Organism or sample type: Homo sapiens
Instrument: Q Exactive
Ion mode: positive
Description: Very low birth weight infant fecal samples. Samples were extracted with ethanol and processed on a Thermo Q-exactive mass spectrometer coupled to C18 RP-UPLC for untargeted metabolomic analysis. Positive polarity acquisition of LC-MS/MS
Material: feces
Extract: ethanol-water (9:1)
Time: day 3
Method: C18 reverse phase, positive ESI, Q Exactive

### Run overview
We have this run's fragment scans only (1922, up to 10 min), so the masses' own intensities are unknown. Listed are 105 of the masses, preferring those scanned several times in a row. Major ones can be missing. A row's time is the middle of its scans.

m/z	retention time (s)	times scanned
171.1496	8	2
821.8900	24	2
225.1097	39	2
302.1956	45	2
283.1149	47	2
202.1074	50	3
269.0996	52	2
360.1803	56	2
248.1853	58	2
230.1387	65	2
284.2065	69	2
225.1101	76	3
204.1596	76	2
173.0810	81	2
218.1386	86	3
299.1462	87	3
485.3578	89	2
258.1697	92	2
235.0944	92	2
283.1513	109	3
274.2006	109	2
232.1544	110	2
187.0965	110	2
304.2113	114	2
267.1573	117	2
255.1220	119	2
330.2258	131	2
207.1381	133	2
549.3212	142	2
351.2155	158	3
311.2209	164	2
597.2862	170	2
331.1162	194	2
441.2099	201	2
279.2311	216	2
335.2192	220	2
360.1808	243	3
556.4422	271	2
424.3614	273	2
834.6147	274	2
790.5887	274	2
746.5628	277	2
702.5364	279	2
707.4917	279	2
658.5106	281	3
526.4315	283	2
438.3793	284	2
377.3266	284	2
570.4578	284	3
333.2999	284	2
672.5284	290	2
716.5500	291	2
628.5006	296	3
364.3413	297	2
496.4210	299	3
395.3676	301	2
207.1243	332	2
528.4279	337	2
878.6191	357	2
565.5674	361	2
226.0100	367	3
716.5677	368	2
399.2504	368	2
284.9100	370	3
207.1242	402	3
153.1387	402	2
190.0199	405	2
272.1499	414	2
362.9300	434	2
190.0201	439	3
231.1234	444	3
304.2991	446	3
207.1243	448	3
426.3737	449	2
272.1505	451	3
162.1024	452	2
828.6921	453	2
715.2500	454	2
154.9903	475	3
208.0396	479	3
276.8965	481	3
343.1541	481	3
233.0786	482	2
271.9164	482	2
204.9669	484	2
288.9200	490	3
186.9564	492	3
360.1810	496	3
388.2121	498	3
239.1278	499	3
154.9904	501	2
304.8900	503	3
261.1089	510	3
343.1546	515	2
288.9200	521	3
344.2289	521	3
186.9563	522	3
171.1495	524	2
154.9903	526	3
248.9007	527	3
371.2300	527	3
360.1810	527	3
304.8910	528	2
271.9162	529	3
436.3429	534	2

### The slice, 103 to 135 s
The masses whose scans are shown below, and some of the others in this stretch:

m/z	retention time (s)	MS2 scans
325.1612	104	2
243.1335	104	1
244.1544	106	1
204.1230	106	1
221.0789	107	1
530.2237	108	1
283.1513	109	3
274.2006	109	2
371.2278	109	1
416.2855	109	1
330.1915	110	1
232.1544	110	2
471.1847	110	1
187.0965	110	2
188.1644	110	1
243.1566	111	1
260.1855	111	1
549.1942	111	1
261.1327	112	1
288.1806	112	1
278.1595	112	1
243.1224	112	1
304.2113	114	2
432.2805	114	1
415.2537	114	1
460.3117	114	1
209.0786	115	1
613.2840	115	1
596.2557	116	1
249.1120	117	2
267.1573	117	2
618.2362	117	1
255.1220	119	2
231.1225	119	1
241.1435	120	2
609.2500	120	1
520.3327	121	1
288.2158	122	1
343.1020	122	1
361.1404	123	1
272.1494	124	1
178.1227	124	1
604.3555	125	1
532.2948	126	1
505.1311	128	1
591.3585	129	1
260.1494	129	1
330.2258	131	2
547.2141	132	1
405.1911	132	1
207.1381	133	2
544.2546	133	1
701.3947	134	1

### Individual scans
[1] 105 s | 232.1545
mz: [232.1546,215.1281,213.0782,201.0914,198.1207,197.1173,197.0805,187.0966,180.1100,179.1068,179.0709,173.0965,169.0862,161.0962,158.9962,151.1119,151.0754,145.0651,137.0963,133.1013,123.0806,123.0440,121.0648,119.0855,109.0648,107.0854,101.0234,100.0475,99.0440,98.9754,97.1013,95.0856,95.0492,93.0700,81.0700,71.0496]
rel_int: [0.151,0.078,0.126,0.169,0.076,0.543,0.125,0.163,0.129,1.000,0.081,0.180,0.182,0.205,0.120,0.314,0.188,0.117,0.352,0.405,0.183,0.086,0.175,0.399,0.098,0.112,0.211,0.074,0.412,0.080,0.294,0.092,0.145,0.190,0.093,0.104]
Likely formula C11H18O4 ([M+NH4]+, ion C11H22NO4+).
Fragment ions: 71.0496 = C4H7O+; 81.0700 = C6H9+; 93.0700 = C7H9+; 95.0492 = C6H7O+; 95.0856 = C7H11+; 97.1013 = C7H13+; 99.0440 = C5H7O2+; 101.0234 = C4H5O3+; 107.0854 = C8H11+; 109.0648 = C7H9O+; 119.0855 = C9H11+; 121.0648 = C8H9O+; 123.0440 = C7H7O2+; 123.0806 = C8H11O+; 133.1013 = C10H13+; 137.0963 = C9H13O+; 151.0754 = C9H11O2+; 151.1119 = C10H15O+; 161.0962 = C11H13O+; 169.0862 = C9H13O3+; 179.1068 = C11H15O2+; 187.0966 = C9H15O4+; 197.1173 = C11H17O3+; 215.1281 = C11H19O4+; 232.1546 = precursor

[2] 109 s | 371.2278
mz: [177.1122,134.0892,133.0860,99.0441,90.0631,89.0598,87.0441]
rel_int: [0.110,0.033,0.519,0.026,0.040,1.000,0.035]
C16H34O9, seen as [M+H]+; assigned to Octaethylene glycol, OCCOCCOCCOCCOCCOCCOCCOCCO. Likely class: Organooxygen compounds.
Fragment ions: 89.0598 = C4H9O2+ (*CCOCCO); 133.0860 = C6H13O3+ (*CCOCCOCCO); 177.1122 = C8H17O4+ (*CCOCCOCCOCCO)
Chance of each structure for C16H34O9 [M+H]+: Octaethylene glycol, OCCOCCOCCOCCOCCOCCOCCOCCO, p=92%; not listed, p=8%

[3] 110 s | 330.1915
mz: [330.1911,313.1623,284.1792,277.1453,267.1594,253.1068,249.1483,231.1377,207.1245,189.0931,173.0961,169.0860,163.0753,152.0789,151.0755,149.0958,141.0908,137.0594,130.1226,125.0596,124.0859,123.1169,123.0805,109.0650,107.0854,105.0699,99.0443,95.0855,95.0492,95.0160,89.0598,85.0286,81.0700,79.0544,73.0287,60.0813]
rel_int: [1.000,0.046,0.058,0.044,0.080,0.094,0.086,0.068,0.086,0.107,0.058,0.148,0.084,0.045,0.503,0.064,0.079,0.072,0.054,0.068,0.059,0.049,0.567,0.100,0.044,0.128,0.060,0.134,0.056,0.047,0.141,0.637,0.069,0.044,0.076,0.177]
Fragments are those of a acylcarnitine. Mass fits CAR 9:2;O2, C16H27NO6, as [M+H]+.
Fragment ions: 60.0813 = C3H10N+; 73.0287 = C3H5O2+; 79.0544 = C6H7+; 81.0700 = C6H9+; 85.0286 = C4H5O2+; 89.0598 = C4H9O2+; 95.0492 = C6H7O+; 95.0855 = C7H11+; 99.0443 = C5H7O2+; 105.0699 = C8H9+; 107.0854 = C8H11+; 109.0650 = C7H9O+; 123.0805 = C8H11O+; 123.1169 = C9H15+; 125.0596 = C7H9O2+; 130.1226 = C7H16NO+; 137.0594 = C8H9O2+; 141.0908 = C8H13O2+; 149.0958 = C10H13O+; 151.0755 = C9H11O2+; 163.0753 = C10H11O2+; 169.0860 = C9H13O3+; 173.0961 = C12H13O+; 207.1245 = C12H17NO2+•; 231.1377 = C15H19O2+; 249.1483 = C15H21O3+; 253.1068 = C13H17O5+; 267.1594 = C15H23O4+; 277.1453 = C16H21O4+; 330.1911 = precursor

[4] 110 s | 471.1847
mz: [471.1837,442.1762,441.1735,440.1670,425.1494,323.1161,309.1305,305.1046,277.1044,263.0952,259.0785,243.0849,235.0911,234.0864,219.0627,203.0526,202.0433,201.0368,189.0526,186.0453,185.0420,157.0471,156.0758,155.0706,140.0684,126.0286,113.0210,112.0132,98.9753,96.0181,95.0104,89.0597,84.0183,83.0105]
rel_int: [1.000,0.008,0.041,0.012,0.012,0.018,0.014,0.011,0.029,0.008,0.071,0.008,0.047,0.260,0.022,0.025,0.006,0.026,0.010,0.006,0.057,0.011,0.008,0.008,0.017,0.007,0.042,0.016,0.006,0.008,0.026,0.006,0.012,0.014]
Likely formula C20H32O11 ([M+Na]+, ion C20H32NaO11+).
Fragment ions: 83.0105 = C2H4NaO2+; 95.0104 = C3H4NaO2+; 113.0210 = C3H6NaO3+; 157.0471 = C5H10NaO4+; 185.0420 = C6H10NaO5+; 201.0368 = C6H10NaO6+; 203.0526 = C6H12NaO6+; 219.0627 = C10H12NaO4+; 234.0864 = C11H15NaO4+•; 259.0785 = C9H16NaO7+; 277.1044 = C13H18NaO5+; 309.1305 = C14H22NaO6+; 441.1735 = C19H30NaO10+; 471.1837 = precursor
Chance of each structure for C20H32O11 [M+Na]+: COc1cc(CCCO)cc(OC)c1OC(CO)COC1OC(CO)C(O)C(O)C1O (in silico), p=19%; COc1cc(OC(CO)COC2OC(CO)C(O)C(O)C2O)c(OC)cc1CCCO, p=13%; not listed, p=68%

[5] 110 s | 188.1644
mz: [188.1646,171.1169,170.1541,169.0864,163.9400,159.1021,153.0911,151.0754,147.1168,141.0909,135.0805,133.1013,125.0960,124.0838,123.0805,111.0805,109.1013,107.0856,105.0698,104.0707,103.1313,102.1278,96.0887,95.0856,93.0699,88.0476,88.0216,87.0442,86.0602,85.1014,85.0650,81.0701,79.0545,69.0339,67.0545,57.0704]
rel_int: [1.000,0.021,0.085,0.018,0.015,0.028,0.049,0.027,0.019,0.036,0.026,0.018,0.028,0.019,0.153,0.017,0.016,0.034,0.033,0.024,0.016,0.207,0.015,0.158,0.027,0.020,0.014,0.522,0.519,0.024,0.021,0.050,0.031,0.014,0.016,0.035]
Likely formula C10H21NO2 ([M+H]+, ion C10H22NO2+).
Fragment ions: 57.0704 = C4H9+; 79.0545 = C6H7+; 81.0701 = C6H9+; 85.1014 = C6H13+; 86.0602 = C4H8NO+; 87.0442 = C4H7O2+; 93.0699 = C7H9+; 95.0856 = C7H11+; 102.1278 = C6H16N+; 104.0707 = C4H10NO2+; 107.0856 = C8H11+; 125.0960 = C8H13O+; 170.1541 = C10H20NO+; 188.1646 = precursor
Chance of each structure for C10H21NO2 [M+H]+: 4-(hexylamino)butanoic acid, CCCCCCNCCCC(=O)O, p=45%; not listed, p=55%

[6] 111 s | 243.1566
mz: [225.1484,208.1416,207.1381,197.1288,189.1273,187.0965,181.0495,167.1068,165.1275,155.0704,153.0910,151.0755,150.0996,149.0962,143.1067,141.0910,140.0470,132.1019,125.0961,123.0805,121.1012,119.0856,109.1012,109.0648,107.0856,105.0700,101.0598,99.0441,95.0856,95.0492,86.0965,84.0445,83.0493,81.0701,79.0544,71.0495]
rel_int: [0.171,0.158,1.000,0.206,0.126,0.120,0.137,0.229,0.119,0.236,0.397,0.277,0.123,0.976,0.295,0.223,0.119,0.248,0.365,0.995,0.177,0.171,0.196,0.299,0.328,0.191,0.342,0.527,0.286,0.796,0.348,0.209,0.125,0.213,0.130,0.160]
Small ions: 86.0965 C5H12N+. Commonly read as 86.0965 (leucine or isoleucine immonium), though other structures fit.

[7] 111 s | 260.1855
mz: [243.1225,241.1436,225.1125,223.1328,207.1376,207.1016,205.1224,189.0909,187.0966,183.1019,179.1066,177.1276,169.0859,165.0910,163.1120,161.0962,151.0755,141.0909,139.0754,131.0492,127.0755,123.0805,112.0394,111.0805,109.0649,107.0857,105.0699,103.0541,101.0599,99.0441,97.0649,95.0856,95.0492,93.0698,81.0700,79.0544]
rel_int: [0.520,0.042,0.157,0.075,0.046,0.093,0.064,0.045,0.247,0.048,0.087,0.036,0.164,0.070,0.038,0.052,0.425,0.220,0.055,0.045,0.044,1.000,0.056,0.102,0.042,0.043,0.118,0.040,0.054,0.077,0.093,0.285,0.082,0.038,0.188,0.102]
Likely formula C13H22O4 ([M+NH4]+, ion C13H26NO4+).
Fragment ions: 79.0544 = C6H7+; 81.0700 = C6H9+; 95.0492 = C6H7O+; 95.0856 = C7H11+; 97.0649 = C6H9O+; 99.0441 = C5H7O2+; 101.0599 = C5H9O2+; 103.0541 = C8H7+; 105.0699 = C8H9+; 107.0857 = C8H11+; 109.0649 = C7H9O+; 111.0805 = C7H11O+; 123.0805 = C8H11O+; 127.0755 = C7H11O2+; 131.0492 = C9H7O+; 139.0754 = C8H11O2+; 141.0909 = C8H13O2+; 161.0962 = C11H13O+; 165.0910 = C10H13O2+; 179.1066 = C11H15O2+; 183.1019 = C10H15O3+; 187.0966 = C9H15O4+; 207.1376 = C13H19O2+

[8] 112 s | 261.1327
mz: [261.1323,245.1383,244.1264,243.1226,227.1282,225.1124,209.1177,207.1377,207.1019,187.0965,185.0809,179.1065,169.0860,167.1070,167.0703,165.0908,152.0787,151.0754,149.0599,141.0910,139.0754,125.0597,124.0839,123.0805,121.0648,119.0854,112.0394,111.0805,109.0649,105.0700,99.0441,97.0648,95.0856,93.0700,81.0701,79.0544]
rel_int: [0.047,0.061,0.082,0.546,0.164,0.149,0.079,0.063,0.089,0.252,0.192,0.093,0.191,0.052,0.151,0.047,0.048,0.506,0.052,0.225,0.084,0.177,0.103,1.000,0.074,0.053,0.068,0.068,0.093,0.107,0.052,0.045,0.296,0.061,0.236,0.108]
Likely formula C12H20O6 ([M+H]+, ion C12H21O6+).
Fragment ions: 79.0544 = C6H7+; 81.0701 = C6H9+; 93.0700 = C7H9+; 95.0856 = C7H11+; 97.0648 = C6H9O+; 99.0441 = C5H7O2+; 105.0700 = C8H9+; 109.0649 = C7H9O+; 111.0805 = C7H11O+; 119.0854 = C9H11+; 121.0648 = C8H9O+; 123.0805 = C8H11O+; 125.0597 = C7H9O2+; 139.0754 = C8H11O2+; 141.0910 = C8H13O2+; 149.0599 = C9H9O2+; 151.0754 = C9H11O2+; 165.0908 = C10H13O2+; 167.0703 = C9H11O3+; 167.1070 = C10H15O2+; 169.0860 = C9H13O3+; 179.1065 = C11H15O2+; 185.0809 = C9H13O4+; 187.0965 = C9H15O4+; 207.1019 = C12H15O3+; 225.1124 = C12H17O4+; 243.1226 = C12H19O5+; 261.1323 = precursor

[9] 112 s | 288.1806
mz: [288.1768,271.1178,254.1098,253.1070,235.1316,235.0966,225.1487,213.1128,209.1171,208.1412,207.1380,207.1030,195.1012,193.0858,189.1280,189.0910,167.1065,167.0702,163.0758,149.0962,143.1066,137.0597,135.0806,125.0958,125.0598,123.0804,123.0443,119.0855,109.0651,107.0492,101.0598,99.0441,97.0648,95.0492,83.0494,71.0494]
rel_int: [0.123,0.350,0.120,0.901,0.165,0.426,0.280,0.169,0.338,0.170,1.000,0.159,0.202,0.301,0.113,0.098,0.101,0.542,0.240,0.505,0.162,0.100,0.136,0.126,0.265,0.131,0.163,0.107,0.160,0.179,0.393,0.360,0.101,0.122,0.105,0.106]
Likely formula C14H22O5 ([M+NH4]+, ion C14H26NO5+).
Fragment ions: 71.0494 = C4H7O+; 83.0494 = C5H7O+; 95.0492 = C6H7O+; 97.0648 = C6H9O+; 99.0441 = C5H7O2+; 101.0598 = C5H9O2+; 107.0492 = C7H7O+; 109.0651 = C7H9O+; 119.0855 = C9H11+; 123.0443 = C7H7O2+; 123.0804 = C8H11O+; 125.0598 = C7H9O2+; 125.0958 = C8H13O+; 135.0806 = C9H11O+; 137.0597 = C8H9O2+; 143.1066 = C8H15O2+; 149.0962 = C10H13O+; 167.1065 = C10H15O2+; 189.0910 = C12H13O2+; 189.1280 = C13H17O+; 193.0858 = C11H13O3+; 195.1012 = C11H15O3+; 207.1380 = C13H19O2+; 209.1171 = C12H17O3+; 213.1128 = C11H17O4+; 225.1487 = C13H21O3+; 235.1316 = C14H19O3+

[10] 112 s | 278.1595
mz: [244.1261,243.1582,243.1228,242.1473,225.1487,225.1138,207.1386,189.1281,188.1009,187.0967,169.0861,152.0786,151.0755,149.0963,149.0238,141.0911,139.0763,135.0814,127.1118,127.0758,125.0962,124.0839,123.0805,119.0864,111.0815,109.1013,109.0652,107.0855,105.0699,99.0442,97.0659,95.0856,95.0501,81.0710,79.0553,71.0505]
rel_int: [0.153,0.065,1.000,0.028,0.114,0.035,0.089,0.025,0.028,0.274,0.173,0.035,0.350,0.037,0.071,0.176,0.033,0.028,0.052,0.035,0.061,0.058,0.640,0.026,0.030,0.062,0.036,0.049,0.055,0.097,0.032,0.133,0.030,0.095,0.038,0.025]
Elutes with scan 8, and the two masses fit one molecule, C12H20O6, as [M+H]+ there and [M+NH4]+ here. The ion is then C12H24NO6+.
Fragment ions: 95.0856 = C7H11+; 99.0442 = C5H7O2+; 105.0699 = C8H9+; 107.0855 = C8H11+; 109.1013 = C8H13+; 123.0805 = C8H11O+; 125.0962 = C8H13O+; 127.1118 = C8H15O+; 141.0911 = C8H13O2+; 149.0238 = C8H5O3+; 151.0755 = C9H11O2+; 169.0861 = C9H13O3+; 187.0967 = C9H15O4+; 243.1228 = C12H19O5+

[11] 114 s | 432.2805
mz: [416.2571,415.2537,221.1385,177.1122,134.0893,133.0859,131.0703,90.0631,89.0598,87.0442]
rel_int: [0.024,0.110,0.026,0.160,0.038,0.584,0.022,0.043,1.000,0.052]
Likely Nonaethylene glycol, OCCOCCOCCOCCOCCOCCOCCOCCOCCO (C18H38O10, [M+NH4]+). Likely class: Organooxygen compounds.
Fragment ions: 87.0442 = C4H7O2+; 89.0598 = C4H9O2+ (*CCOCCO); 133.0859 = C6H13O3+ (*CCOCCOCCO); 177.1122 = C8H17O4+ (*CCOCCOCCOCCO); 415.2537 = C18H39O10+
Chance of each structure for C18H38O10 [M+NH4]+: Nonaethylene glycol, OCCOCCOCCOCCOCCOCCOCCOCCOCCO, p=88%; not listed, p=12%

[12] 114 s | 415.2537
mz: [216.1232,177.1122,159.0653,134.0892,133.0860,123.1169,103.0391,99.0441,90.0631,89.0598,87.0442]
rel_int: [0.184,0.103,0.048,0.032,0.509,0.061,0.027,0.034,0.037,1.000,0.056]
Comes out with scan 11, and the two masses fit one molecule, C18H38O10, as [M+NH4]+ there and [M+H]+ here. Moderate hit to Nonaethylene glycol, OCCOCCOCCOCCOCCOCCOCCOCCOCCO; C18H38O10 as [M+H]+. The formula is firmer than the structure.
Fragment ions: 87.0442 = C4H7O2+; 89.0598 = C4H9O2+; 133.0860 = C6H13O3+; 177.1122 = C8H17O4+

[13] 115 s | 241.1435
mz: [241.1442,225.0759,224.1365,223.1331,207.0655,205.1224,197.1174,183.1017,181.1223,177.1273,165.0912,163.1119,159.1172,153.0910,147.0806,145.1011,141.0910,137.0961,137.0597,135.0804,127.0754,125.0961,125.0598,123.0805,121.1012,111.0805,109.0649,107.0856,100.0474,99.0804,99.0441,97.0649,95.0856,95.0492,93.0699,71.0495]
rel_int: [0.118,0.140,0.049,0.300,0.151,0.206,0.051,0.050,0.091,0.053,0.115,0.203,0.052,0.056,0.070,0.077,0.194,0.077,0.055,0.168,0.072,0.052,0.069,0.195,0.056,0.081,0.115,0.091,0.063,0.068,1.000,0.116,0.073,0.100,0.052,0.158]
The ion is C13H21O4+.
Fragment ions: 71.0495 = C4H7O+; 93.0699 = C7H9+; 95.0492 = C6H7O+; 95.0856 = C7H11+; 97.0649 = C6H9O+; 99.0441 = C5H7O2+; 99.0804 = C6H11O+; 107.0856 = C8H11+; 109.0649 = C7H9O+; 111.0805 = C7H11O+; 121.1012 = C9H13+; 123.0805 = C8H11O+; 125.0598 = C7H9O2+; 125.0961 = C8H13O+; 127.0754 = C7H11O2+; 135.0804 = C9H11O+; 137.0597 = C8H9O2+; 137.0961 = C9H13O+; 141.0910 = C8H13O2+; 145.1011 = C11H13+; 147.0806 = C10H11O+; 153.0910 = C9H13O2+; 159.1172 = C12H15+; 163.1119 = C11H15O+; 165.0912 = C10H13O2+; 177.1273 = C12H17O+; 181.1223 = C11H17O2+; 183.1017 = C10H15O3+; 197.1174 = C11H17O3+; 205.1224 = C13H17O2+; 223.1331 = C13H19O3+; 241.1442 = precursor
Chance of each structure for C13H20O4 [M+H]+: tridecane-2,5,8,11-tetrone, CCC(=O)CCC(=O)CCC(=O)CCC(C)=O, p=10%; tridecane-2,5,8,12-tetrone, CC(=O)CCCC(=O)CCC(=O)CCC(C)=O, p=6%; tridecane-2,5,9,12-tetrone, CC(=O)CCC(=O)CCCC(=O)CCC(C)=O, p=6%; not listed, p=78%

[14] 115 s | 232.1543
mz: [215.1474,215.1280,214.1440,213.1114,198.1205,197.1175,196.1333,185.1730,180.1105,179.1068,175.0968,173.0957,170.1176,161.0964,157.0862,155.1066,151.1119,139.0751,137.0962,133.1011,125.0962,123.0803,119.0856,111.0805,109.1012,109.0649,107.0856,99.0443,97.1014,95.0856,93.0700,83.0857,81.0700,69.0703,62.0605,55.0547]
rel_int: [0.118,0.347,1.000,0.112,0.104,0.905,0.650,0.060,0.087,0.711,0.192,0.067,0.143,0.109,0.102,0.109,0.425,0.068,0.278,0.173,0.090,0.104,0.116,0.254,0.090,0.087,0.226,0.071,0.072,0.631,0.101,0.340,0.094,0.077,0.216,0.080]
The ion is C11H22NO4+.
Fragment ions: 55.0547 = C4H7+; 69.0703 = C5H9+; 81.0700 = C6H9+; 83.0857 = C6H11+; 93.0700 = C7H9+; 95.0856 = C7H11+; 97.1014 = C7H13+; 99.0443 = C5H7O2+; 107.0856 = C8H11+; 109.0649 = C7H9O+; 109.1012 = C8H13+; 111.0805 = C7H11O+; 119.0856 = C9H11+; 123.0803 = C8H11O+; 125.0962 = C8H13O+; 133.1011 = C10H13+; 137.0962 = C9H13O+; 139.0751 = C8H11O2+; 151.1119 = C10H15O+; 155.1066 = C9H15O2+; 157.0862 = C8H13O3+; 161.0964 = C11H13O+; 170.1176 = C9H16NO2+; 175.0968 = C8H15O4+; 179.1068 = C11H15O2+; 196.1333 = C11H18NO2+; 197.1175 = C11H17O3+; 214.1440 = C11H20NO3+; 215.1280 = C11H19O4+

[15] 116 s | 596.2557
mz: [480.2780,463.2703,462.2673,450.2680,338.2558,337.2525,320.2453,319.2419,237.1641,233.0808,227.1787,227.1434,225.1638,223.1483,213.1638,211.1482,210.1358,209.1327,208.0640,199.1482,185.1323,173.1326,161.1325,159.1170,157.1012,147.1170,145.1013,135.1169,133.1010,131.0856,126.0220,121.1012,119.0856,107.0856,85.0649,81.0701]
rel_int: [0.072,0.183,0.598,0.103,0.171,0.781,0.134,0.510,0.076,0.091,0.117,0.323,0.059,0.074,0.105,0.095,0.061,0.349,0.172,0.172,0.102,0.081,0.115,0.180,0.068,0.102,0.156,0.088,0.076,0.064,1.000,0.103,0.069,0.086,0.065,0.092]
Tentatively 3-Sulfocholyltaurine, CC(CCC(=O)NCCS(=O)(=O)O)C1CCC2C3C(O)CC4CC(OS(=O)(=O)O)CCC4(C)C3CC(O)C12C or a related isomer (C26H45NO10S2, [M+H]+). Likely class: Steroids and steroid derivatives.
Fragment ions: 81.0701 = C6H9+; 85.0649 = C5H9O+; 107.0856 = C8H11+; 119.0856 = C9H11+; 121.1012 = C9H13+; 126.0220 = C2H8NO3S+; 131.0856 = C10H11+; 133.1010 = C10H13+; 135.1169 = C10H15+; 145.1013 = C11H13+; 147.1170 = C11H15+; 157.1012 = C12H13+; 159.1170 = C12H15+; 161.1325 = C12H17+; 173.1326 = C13H17+; 185.1323 = C14H17+; 199.1482 = C15H19+; 208.0640 = C7H14NO4S+; 209.1327 = C16H17+; 211.1482 = C16H19+; 213.1638 = C16H21+; 223.1483 = C17H19+; 225.1638 = C17H21+; 227.1434 = C16H19O+; 227.1787 = C17H23+; 233.0808 = C13H13O4+; 237.1641 = C18H21+; 319.2419 = C24H31+; 337.2525 = C24H33O+; 462.2673 = C22H40NO9+; 480.2780 = C22H42NO10+
Chance of each structure for C26H45NO10S2 [M+H]+: 3-Sulfocholyltaurine, CC(CCC(=O)NCCS(=O)(=O)O)C1CCC2C3C(O)CC4CC(OS(=O)(=O)O)CCC4(C)C3CC(O)C12C, p=40%; CC(CCC(=O)NCCS(=O)(=O)O)C1CCC2C3C(OS(=O)(=O)O)CC4CC(O)CCC4(C)C3CC(O)C12C, p=13%; CC(CCC(=O)NCCS(=O)(=O)O)C1CCC2C3C(OS(=O)(=O)O)C(O)C4CC(O)CCC4(C)C3CCC12C, p=6%; not listed, p=41%

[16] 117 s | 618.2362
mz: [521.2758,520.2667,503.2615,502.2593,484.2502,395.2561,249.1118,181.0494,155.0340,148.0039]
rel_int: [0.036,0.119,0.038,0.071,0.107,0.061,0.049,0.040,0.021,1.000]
Elutes with scan 15, and together they fit one molecule, C26H45NO10S2, as [M+H]+ there and [M+Na]+ here. Tentatively 3-Sulfocholyltaurine, CC(CCC(=O)NCCS(=O)(=O)O)C1CCC2C3C(O)CC4CC(OS(=O)(=O)O)CCC4(C)C3CC(O)C12C or a related isomer (C26H45NO10S2, [M+Na]+). Likely class: Steroids and steroid derivatives.
Fragment ions: 181.0494 = C9H9O4+; 249.1118 = C14H17O4+
Chance of each structure for C26H45NO10S2 [M+Na]+: 3-Sulfocholyltaurine, CC(CCC(=O)NCCS(=O)(=O)O)C1CCC2C3C(O)CC4CC(OS(=O)(=O)O)CCC4(C)C3CC(O)C12C, p=14%; CC(CCC(=O)NCCS(=O)(=O)O)C1CCC2C3C(OS(=O)(=O)O)CC4CC(O)CCC4(C)C3CC(O)C12C, p=9%; CC(CCC(=O)NCCS(=O)(=O)O)C1CCC2C3C(OS(=O)(=O)O)C(O)C4CC(O)CCC4(C)C3CCC12C, p=7%; not listed, p=70%

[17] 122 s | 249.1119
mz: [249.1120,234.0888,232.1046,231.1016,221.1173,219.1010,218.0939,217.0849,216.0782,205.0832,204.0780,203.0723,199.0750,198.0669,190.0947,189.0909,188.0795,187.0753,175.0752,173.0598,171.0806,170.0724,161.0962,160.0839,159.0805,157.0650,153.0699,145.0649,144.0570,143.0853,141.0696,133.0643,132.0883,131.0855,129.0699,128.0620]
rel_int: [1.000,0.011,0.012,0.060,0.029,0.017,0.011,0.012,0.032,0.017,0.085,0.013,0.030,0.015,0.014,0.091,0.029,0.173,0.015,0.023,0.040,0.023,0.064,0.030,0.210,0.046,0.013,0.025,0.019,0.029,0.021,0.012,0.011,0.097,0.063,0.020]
The ion is C14H17O4+.
Fragment ions: 129.0699 = C10H9+; 131.0855 = C10H11+; 133.0643 = C9H9O+; 141.0696 = C11H9+; 143.0853 = C11H11+; 145.0649 = C10H9O+; 153.0699 = C12H9+; 157.0650 = C11H9O+; 159.0805 = C11H11O+; 161.0962 = C11H13O+; 170.0724 = C12H10O+•; 171.0806 = C12H11O+; 173.0598 = C11H9O2+; 175.0752 = C11H11O2+; 187.0753 = C12H11O2+; 189.0909 = C12H13O2+; 199.0750 = C13H11O2+; 204.0780 = C12H12O3+•; 216.0782 = C13H12O3+•; 217.0849 = C13H13O3+; 219.1010 = C13H15O3+; 221.1173 = C13H17O3+; 231.1016 = C14H15O3+; 249.1120 = precursor

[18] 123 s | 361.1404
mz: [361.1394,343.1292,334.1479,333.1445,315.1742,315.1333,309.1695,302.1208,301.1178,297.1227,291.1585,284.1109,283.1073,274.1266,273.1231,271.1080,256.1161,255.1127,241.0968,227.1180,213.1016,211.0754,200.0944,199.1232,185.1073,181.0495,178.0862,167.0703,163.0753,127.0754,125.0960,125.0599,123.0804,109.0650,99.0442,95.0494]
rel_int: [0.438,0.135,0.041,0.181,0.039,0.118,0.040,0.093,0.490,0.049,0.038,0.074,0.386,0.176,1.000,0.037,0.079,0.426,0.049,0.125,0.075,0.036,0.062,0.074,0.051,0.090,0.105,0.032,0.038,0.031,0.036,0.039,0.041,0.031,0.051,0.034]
Likely formula C18H20N2O6 ([M+H]+, ion C18H21N2O6+).
Fragment ions: 99.0442 = C5H7O2+; 123.0804 = C8H11O+; 178.0862 = C10H12NO2+; 181.0495 = C9H9O4+; 185.1073 = C12H13N2+; 199.1232 = C13H15N2+; 213.1016 = C13H13N2O+; 227.1180 = C14H15N2O+; 241.0968 = C14H13N2O2+; 255.1127 = C15H15N2O2+; 273.1231 = C15H17N2O3+; 283.1073 = C16H15N2O3+; 297.1227 = C17H17N2O3+; 301.1178 = C16H17N2O4+; 315.1333 = C17H19N2O4+; 333.1445 = C17H21N2O5+; 343.1292 = C18H19N2O5+; 361.1394 = precursor
Chance of each structure for C18H20N2O6 [M+H]+: CC1=C(CCC(=O)O)C(=Cc2[nH]c(C=O)c(C)c2CCC(=O)O)NC1=O (in silico), p=9%; Cc1c(-c2[nH]c(C=O)c(CCC(=O)O)c2C)[nH]c(C=O)c1CCC(=O)O (in silico), p=3%; Cc1c(C=O)[nH]c(-c2[nH]c(C=O)c(C)c2CCC(=O)O)c1CCC(=O)O (in silico), p=3%; not listed, p=85%

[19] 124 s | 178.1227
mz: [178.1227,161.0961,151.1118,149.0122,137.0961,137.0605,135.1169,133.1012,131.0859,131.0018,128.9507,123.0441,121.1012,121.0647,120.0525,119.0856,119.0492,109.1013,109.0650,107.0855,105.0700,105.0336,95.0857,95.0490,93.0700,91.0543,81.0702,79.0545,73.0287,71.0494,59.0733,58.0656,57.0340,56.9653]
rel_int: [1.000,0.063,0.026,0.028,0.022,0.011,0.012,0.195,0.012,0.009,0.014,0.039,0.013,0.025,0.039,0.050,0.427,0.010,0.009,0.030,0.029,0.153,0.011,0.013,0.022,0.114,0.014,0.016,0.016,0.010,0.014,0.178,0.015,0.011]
The ion is C11H16NO+.
Fragment ions: 58.0656 = C3H8N+; 91.0543 = C7H7+; 93.0700 = C7H9+; 105.0336 = C7H5O+; 105.0700 = C8H9+; 107.0855 = C8H11+; 119.0492 = C8H7O+; 119.0856 = C9H11+; 121.0647 = C8H9O+; 133.1012 = C10H13+; 137.0961 = C9H13O+; 151.1118 = C10H15O+; 161.0961 = C11H13O+; 178.1227 = precursor
Chance of each structure for C11H16NO [M]+: (2-formylphenyl)methyl-trimethylazanium, C[N+](C)(C)Cc1ccccc1C=O, p=16%; trimethyl(phenacyl)azanium, C[N+](C)(C)CC(=O)c1ccccc1, p=9%; (3-formylphenyl)methyl-trimethylazanium, C[N+](C)(C)Cc1cccc(C=O)c1, p=6%; not listed, p=69%

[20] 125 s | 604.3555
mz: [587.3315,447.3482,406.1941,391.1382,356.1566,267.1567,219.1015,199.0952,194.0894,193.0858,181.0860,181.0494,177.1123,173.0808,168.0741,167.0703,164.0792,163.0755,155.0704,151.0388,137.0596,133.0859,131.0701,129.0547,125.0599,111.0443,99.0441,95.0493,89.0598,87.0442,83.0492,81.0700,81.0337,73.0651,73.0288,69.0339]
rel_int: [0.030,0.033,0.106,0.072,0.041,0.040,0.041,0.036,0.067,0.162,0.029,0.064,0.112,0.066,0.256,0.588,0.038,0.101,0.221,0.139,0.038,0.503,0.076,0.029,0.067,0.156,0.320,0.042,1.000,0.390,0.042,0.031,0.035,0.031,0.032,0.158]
Likely formula C26H50O14 ([M+NH4]+, ion C26H54NO14+).
Fragment ions: 69.0339 = C4H5O+; 83.0492 = C5H7O+; 87.0442 = C4H7O2+; 89.0598 = C4H9O2+; 95.0493 = C6H7O+; 99.0441 = C5H7O2+; 111.0443 = C6H7O2+; 125.0599 = C7H9O2+; 131.0701 = C6H11O3+; 133.0859 = C6H13O3+; 151.0388 = C8H7O3+; 155.0704 = C8H11O3+; 163.0755 = C10H11O2+; 167.0703 = C9H11O3+; 173.0808 = C8H13O4+; 177.1123 = C8H17O4+; 181.0494 = C9H9O4+; 193.0858 = C11H13O3+; 219.1015 = C13H15O3+; 356.1566 = C13H26NO10+; 406.1941 = C14H32NO12+

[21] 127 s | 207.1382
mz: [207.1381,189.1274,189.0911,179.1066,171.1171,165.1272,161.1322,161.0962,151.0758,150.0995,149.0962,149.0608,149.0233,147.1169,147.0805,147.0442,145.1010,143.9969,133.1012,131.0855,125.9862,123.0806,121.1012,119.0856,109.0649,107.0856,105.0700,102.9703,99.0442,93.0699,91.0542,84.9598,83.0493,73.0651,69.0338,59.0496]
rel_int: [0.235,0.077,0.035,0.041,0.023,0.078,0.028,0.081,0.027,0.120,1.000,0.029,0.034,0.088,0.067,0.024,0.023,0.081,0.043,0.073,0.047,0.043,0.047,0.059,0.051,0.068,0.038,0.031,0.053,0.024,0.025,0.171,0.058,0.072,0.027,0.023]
The ion is C13H19O2+. May be an in-source fragment.
Fragment ions: 73.0651 = C4H9O+; 83.0493 = C5H7O+; 99.0442 = C5H7O2+; 107.0856 = C8H11+; 109.0649 = C7H9O+; 119.0856 = C9H11+; 121.1012 = C9H13+; 123.0806 = C8H11O+; 131.0855 = C10H11+; 133.1012 = C10H13+; 147.0805 = C10H11O+; 147.1169 = C11H15+; 149.0962 = C10H13O+; 161.0962 = C11H13O+; 165.1272 = C11H17O+; 179.1066 = C11H15O2+; 189.1274 = C13H17O+; 207.1381 = precursor

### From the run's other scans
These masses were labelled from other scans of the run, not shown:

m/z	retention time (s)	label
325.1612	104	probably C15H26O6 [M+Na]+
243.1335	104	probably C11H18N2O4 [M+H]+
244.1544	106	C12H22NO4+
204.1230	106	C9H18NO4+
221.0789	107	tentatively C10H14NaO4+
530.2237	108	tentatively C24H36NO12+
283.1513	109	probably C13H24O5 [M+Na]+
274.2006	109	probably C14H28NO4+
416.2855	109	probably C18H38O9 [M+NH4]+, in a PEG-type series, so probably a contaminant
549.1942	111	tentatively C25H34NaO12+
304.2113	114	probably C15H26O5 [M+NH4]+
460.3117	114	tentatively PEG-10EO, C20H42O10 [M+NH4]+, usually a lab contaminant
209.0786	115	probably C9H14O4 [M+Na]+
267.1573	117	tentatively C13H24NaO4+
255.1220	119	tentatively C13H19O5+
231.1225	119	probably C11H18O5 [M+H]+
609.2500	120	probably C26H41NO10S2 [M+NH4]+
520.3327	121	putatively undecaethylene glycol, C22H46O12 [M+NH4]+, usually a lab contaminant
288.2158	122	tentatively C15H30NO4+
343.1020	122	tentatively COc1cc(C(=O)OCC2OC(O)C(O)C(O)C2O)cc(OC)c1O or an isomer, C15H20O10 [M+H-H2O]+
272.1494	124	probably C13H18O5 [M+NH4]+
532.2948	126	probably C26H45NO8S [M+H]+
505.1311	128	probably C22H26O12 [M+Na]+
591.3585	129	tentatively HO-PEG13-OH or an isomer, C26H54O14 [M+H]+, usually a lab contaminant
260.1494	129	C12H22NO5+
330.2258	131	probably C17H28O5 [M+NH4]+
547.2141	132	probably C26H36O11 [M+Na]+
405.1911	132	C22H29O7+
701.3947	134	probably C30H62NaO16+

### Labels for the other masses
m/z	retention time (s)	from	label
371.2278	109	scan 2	Octaethylene glycol, C16H34O9 [M+H]+, usually a lab contaminant
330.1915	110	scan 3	CAR 9:2;O2, C16H27NO6 [M+H]+
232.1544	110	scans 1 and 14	probably C11H18O4 [M+NH4]+
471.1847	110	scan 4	probably C20H32O11 [M+Na]+
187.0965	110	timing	probably [M+H]+ of the molecule that gives 209.0786 (C9H14O4)
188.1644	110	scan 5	probably C10H21NO2 [M+H]+
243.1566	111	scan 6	unknown
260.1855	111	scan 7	probably C13H22O4 [M+NH4]+
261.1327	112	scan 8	probably C12H20O6 [M+H]+
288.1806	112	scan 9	probably C14H22O5 [M+NH4]+
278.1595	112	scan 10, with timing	probably [M+NH4]+ of the molecule that gives 261.1327 (C12H20O6)
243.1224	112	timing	probably [M+H-H2O]+ of the molecule that gives 261.1327 (C12H20O6)
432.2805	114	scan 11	likely Nonaethylene glycol, C18H38O10 [M+NH4]+, usually a lab contaminant
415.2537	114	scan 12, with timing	probably [M+H]+ of the molecule that gives 432.2805 (likely Nonaethylene glycol), usually a lab contaminant
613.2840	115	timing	probably [M+NH4]+ of the molecule that gives 596.2557 (tentatively 3-Sulfocholyltaurine or an isomer)
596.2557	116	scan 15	tentatively 3-Sulfocholyltaurine or an isomer, C26H45NO10S2 [M+H]+
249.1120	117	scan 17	C14H17O4+
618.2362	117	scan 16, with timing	probably [M+Na]+ of the molecule that gives 596.2557 (tentatively 3-Sulfocholyltaurine or an isomer)
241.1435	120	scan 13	C13H21O4+
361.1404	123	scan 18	probably C18H20N2O6 [M+H]+
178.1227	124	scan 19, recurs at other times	C11H16NO+ (perhaps background, or a peak's tail)
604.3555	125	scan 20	probably C26H50O14 [M+NH4]+
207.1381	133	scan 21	C13H19O2+
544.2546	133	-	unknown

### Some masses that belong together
- At 112 s, 3 masses probably come from one molecule, C12H20O6: 261.1327 [M+H]+, 278.1595 [M+NH4]+ and 243.1224 [M+H-H2O]+.
- At 114 s, 2 masses probably come from one molecule, likely Nonaethylene glycol (C18H38O10), usually a lab contaminant: 432.2805 [M+NH4]+ and 415.2537 [M+H]+.
- At 115 s, 2 masses probably come from one molecule, C9H14O4: 209.0786 [M+Na]+ and 187.0965 [M+H]+.
- At 116 s, 3 masses probably come from one molecule, tentatively 3-Sulfocholyltaurine or an isomer (C26H45NO10S2): 596.2557 [M+H]+, 618.2362 [M+Na]+ and 613.2840 [M+NH4]+.